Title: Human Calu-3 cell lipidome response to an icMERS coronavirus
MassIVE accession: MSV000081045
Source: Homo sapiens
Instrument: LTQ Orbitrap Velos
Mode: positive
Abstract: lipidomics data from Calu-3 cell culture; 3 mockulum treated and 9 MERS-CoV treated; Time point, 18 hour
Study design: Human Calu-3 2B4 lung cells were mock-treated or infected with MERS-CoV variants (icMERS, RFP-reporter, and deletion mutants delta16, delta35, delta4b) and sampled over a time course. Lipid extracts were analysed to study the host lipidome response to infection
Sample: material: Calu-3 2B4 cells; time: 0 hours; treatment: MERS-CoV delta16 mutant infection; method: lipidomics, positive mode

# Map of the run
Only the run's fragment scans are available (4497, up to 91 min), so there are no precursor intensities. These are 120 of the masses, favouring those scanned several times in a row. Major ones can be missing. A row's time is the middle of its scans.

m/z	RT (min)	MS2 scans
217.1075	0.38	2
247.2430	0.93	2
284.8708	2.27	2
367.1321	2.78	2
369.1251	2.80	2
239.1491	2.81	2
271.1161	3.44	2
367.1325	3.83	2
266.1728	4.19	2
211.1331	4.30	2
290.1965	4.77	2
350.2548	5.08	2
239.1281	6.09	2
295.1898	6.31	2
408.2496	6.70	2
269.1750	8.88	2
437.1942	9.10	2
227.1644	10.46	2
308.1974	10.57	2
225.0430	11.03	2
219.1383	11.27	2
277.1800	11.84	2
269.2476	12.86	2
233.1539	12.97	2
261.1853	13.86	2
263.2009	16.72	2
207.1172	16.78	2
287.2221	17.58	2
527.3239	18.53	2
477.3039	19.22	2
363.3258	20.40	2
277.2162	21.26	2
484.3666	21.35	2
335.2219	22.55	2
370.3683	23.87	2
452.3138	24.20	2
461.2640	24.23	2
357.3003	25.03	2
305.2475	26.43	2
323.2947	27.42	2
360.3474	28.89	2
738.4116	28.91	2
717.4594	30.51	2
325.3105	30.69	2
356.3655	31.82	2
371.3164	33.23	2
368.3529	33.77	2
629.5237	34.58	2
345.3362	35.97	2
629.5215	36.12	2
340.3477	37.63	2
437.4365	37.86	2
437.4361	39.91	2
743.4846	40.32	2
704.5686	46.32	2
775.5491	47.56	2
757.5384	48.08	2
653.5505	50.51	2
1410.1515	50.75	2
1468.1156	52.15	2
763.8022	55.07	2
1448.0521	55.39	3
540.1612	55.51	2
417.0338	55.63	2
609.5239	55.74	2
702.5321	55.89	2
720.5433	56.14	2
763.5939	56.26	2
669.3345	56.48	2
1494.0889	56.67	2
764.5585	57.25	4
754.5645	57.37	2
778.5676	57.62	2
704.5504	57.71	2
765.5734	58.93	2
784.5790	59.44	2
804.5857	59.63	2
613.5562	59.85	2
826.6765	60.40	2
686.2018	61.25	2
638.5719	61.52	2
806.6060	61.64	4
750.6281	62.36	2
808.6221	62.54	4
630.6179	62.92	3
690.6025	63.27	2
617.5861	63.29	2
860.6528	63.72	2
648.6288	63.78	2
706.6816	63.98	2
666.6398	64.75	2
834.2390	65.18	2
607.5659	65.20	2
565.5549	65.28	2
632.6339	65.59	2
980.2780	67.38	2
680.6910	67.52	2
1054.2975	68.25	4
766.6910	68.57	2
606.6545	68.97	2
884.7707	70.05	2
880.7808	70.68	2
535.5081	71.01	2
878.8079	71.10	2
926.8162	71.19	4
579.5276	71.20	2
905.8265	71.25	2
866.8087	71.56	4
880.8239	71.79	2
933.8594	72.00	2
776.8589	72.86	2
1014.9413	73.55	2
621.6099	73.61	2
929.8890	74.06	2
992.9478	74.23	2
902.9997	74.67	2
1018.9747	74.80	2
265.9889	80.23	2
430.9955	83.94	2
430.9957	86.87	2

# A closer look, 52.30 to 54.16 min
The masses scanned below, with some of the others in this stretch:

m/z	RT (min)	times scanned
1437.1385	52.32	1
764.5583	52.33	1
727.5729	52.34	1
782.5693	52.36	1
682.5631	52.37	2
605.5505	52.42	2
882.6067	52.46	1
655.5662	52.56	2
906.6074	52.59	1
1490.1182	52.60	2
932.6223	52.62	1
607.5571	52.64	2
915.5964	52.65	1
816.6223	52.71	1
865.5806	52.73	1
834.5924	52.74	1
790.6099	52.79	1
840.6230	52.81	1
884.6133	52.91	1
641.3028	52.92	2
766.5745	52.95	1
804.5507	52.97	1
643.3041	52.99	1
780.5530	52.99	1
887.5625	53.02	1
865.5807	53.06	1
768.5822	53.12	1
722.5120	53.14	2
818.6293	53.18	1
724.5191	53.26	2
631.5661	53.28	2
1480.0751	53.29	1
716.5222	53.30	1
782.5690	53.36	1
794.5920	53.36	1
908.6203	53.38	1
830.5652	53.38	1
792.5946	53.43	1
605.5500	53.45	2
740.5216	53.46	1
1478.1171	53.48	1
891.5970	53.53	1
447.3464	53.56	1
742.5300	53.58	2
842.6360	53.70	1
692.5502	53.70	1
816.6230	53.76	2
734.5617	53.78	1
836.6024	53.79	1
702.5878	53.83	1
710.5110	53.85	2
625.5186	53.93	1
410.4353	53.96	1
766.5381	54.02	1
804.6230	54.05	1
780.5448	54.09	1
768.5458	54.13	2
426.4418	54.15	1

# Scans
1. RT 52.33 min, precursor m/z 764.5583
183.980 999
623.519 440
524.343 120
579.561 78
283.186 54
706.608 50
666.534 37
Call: Best ion formula, uncertain: C44H79NO7P+. A better scan would help confirm this.
Assigned peaks: 623.519 C38H72O4P+

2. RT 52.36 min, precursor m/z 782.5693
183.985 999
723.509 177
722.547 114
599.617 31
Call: Best ion formula, uncertain: C44H81NO8P+. Some main peaks are unassigned, so the spectrum may be mixed.

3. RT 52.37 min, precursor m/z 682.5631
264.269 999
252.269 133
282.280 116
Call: Probably HexCer 34:1;O2, C40H77NO8, as [M+H-H2O]+.
Assigned peaks: 282.280 C18H36NO+; 264.269 C18H34N+; 252.269 C17H34N+

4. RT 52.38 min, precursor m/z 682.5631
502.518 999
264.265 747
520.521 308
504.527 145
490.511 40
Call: Likely inorganic or metal-containing ion. A better scan would help confirm this.

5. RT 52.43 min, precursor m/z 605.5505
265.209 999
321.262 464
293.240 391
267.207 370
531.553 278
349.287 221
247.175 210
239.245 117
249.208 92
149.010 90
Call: Ion formula C39H73O4+; adduct and structure open. A better scan would help confirm this.

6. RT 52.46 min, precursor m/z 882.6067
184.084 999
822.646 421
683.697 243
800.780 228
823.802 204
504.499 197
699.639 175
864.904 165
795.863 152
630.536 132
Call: Best ion formula, uncertain: C45H89NO13P+. Another ion of the same compound would help confirm this.

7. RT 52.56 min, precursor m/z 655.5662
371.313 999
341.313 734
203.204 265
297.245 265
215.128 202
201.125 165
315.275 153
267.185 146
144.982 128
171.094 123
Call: Ion formula C43H75O4+; adduct and structure open. A better scan would help confirm this.

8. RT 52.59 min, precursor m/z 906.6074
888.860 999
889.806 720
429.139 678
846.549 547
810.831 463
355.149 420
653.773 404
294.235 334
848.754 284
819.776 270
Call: Best ion formula, uncertain: C47H89NO13P+. A better scan would help confirm this.

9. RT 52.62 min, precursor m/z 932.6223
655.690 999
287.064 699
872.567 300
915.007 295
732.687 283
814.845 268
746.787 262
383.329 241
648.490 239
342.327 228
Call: Best ion formula, uncertain: C49H91NO13P+.

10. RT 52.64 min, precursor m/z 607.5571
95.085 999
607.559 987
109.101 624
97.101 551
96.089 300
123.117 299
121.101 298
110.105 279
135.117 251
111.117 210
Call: Best ion formula, uncertain: C39H73O4+. The selected precursor is its M+2 isotope peak.

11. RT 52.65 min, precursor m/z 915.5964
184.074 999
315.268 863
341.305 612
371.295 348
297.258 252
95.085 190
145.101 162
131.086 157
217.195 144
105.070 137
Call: Small ions: 145.101 C11H13+, 131.086 C10H11+, 105.070 C8H9+, 95.085 C7H11+.

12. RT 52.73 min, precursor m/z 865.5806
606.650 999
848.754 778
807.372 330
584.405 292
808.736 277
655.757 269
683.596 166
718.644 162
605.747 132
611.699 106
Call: Best ion formula, uncertain: C45H86O13P+. Another ion of the same compound would help confirm this. Some main peaks are unassigned, so the spectrum may be mixed.

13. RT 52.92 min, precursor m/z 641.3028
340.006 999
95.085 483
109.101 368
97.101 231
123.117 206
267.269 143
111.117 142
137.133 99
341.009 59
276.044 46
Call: Small ions: 137.133 C10H17+, 123.117 C9H15+, 111.117 C8H15+, 109.101 C8H13+, 97.101 C7H13+, 95.085 C7H11+.

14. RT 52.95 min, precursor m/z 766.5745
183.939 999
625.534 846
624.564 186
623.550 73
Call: Best ion formula, uncertain: C44H81NO7P+.
Assigned peaks: 625.534 C38H74O4P+

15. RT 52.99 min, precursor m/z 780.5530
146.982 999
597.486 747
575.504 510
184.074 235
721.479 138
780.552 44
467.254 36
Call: Ion C42H80NNaO8P+, likely [M+Na]+ of C42H80NO8P; structure open. Likely class: Glycerophospholipids.
Assigned peaks: 780.552 C42H80NNaO8P+ precursor; 721.479 C39H71NaO8P+ (loss of C3H9N); 575.504 C37H67O4+; 146.982 C2H5NaO4P+

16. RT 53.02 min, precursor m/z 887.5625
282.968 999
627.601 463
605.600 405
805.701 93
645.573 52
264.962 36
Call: Best ion formula, uncertain: C45H85NaO13P+. A better scan would help confirm this.

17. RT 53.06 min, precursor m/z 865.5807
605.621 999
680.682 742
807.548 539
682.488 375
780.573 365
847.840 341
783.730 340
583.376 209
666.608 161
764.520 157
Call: Best ion formula, uncertain: C45H86O13P+. Another ion of the same compound would help confirm this. Some main peaks are unassigned, so the spectrum may be mixed.

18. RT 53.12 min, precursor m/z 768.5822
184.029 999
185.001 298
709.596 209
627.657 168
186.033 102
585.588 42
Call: Best ion formula, uncertain: C44H81NO7P+. The selected precursor is its M+2 isotope peak.

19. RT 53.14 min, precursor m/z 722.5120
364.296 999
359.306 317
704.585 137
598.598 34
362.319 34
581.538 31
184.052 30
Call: Best ion formula, uncertain: C41H73NO7P+. Likely class: Glycerophospholipids. A better scan would help confirm this.
Assigned peaks: 364.296 C23H40O3+•

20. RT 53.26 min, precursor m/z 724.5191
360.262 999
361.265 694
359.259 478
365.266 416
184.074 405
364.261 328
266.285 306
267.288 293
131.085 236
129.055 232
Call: Ion formula C41H73NO7P+; adduct and structure open. Likely class: Glycerophospholipids. The selected precursor is its M+2 isotope peak.

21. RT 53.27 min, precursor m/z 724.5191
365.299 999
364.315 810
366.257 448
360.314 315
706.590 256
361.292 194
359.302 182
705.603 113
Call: Best ion formula, uncertain: C41H73NO7P+. The selected precursor is its M+2 isotope peak.

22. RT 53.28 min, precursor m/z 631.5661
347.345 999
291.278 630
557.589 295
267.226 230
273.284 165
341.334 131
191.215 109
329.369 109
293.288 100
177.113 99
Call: Best ion formula, uncertain: C41H75O4+. A better scan would help confirm this.

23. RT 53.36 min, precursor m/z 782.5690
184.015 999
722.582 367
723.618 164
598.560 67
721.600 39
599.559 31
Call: Probably PC 36:4, C44H80NO8P, as [M+H]+.
Assigned peaks: 184.015 C7H7NO3P+

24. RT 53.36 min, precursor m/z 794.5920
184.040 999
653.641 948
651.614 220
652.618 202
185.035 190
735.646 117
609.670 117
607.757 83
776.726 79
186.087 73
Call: Best ion formula, uncertain: C42H85NO10P+. A better scan would help confirm this.

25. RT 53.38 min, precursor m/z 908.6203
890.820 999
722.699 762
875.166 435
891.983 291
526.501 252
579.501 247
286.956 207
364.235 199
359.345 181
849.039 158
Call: Best ion formula, uncertain: C47H91NO13P+. A better scan would help confirm this. Some main peaks are unassigned, so the spectrum may be mixed.

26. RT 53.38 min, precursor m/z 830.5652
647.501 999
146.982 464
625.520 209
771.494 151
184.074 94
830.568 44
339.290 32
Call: Ion C46H82NNaO8P+, likely [M+Na]+ of C46H82NO8P; structure open. Likely class: Glycerophospholipids.
Assigned peaks: 830.568 C46H82NNaO8P+ precursor; 771.494 C43H73NaO8P+ (loss of C3H9N); 146.982 C2H5NaO4P+

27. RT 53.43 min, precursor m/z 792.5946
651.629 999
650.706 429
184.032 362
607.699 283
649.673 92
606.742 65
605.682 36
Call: Best ion formula, uncertain: C46H83NO7P+. A better scan would help confirm this.

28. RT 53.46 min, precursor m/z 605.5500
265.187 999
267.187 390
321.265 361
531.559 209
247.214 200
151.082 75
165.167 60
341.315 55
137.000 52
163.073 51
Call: Best ion formula, uncertain: C39H73O4+. A better scan would help confirm this.

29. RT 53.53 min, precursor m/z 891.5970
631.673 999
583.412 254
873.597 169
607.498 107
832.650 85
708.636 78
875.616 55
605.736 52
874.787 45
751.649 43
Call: Best ion formula, uncertain: C47H88O13P+. Another ion of the same compound would help confirm this.
Assigned peaks: 583.412 C33H60O6P+

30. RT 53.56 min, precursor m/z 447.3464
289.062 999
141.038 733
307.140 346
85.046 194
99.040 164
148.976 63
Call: Best ion formula, uncertain: C28H47O4+. A better scan would help confirm this. Some main peaks are unassigned, so the spectrum may be mixed.

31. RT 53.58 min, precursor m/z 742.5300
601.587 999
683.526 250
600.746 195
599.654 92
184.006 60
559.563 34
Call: Best ion formula, uncertain: C41H75NO8P+. The selected precursor is its M+2 isotope peak.

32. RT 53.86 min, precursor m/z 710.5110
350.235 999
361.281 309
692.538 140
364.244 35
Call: Ion formula C40H73NO7P+; adduct and structure open. A better scan would help confirm this.

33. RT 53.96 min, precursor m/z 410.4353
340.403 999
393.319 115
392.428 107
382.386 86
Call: Best ion formula, uncertain: C27H56NO+. A better scan would help confirm this.

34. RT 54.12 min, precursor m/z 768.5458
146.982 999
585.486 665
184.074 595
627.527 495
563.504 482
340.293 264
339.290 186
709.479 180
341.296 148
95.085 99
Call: Mass differences fit C2H8NO4P to 627.527. Small ions: 95.085 C7H11+.

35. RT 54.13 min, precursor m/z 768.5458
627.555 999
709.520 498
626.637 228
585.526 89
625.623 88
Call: Best ion formula, uncertain: C43H77NO8P+. The selected precursor is its M+2 isotope peak.

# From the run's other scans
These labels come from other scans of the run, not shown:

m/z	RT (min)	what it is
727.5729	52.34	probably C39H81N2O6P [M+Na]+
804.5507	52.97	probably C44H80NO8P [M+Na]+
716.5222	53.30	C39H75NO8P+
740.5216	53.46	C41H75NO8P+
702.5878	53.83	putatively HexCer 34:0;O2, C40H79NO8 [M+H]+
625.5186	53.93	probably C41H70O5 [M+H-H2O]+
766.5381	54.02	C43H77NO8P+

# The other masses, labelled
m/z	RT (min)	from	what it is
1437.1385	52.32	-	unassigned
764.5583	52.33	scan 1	tentatively C44H79NO7P+
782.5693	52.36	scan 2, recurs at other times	tentatively C44H81NO8P+ (the spectrum may be mixed) (perhaps background, or a peak's tail)
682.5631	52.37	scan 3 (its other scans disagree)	likely HexCer 34:1;O2, C40H77NO8 [M+H-H2O]+
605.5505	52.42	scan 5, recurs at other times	probably C39H73O4+ (perhaps background, or a peak's tail)
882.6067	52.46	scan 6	tentatively C45H89NO13P+
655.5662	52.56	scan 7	probably C43H75O4+
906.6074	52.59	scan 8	tentatively C47H89NO13P+
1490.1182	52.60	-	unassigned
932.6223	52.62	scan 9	tentatively C49H91NO13P+
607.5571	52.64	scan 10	perhaps an isotope peak of C39H73O4+
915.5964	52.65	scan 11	unassigned
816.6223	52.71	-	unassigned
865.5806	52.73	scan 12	tentatively C45H86O13P+ (the spectrum may be mixed)
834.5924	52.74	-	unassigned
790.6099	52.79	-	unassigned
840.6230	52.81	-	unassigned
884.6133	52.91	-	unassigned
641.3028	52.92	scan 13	unassigned
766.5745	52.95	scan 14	tentatively C44H81NO7P+
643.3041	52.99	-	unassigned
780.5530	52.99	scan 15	probably C42H80NO8P [M+Na]+
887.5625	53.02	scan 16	tentatively C45H85NaO13P+
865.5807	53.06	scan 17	tentatively C45H86O13P+ (the spectrum may be mixed)
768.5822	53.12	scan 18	perhaps an isotope peak of C44H81NO7P+
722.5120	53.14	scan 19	tentatively C41H73NO7P+
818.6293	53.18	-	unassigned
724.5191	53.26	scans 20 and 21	perhaps an isotope peak of C41H73NO7P+
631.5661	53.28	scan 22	tentatively C41H75O4+
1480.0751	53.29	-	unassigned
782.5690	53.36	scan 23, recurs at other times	likely PC 36:4, C44H80NO8P [M+H]+ (perhaps background, or a peak's tail)
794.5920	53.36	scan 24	tentatively C42H85NO10P+
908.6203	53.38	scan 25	tentatively C47H91NO13P+ (the spectrum may be mixed)
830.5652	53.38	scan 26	probably C46H82NO8P [M+Na]+
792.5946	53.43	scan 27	tentatively C46H83NO7P+
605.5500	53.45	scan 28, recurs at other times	tentatively C39H73O4+ (perhaps background, or a peak's tail)
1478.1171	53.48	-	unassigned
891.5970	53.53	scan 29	tentatively C47H88O13P+
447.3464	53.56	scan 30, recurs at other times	tentatively C28H47O4+ (the spectrum may be mixed) (perhaps background, or a peak's tail)
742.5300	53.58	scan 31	perhaps an isotope peak of C41H75NO8P+
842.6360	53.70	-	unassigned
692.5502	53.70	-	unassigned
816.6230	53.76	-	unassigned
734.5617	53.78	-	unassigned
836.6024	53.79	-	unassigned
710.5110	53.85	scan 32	probably C40H73NO7P+
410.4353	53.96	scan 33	tentatively C27H56NO+
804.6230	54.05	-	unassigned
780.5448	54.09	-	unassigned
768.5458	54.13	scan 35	perhaps an isotope peak of C43H77NO8P+
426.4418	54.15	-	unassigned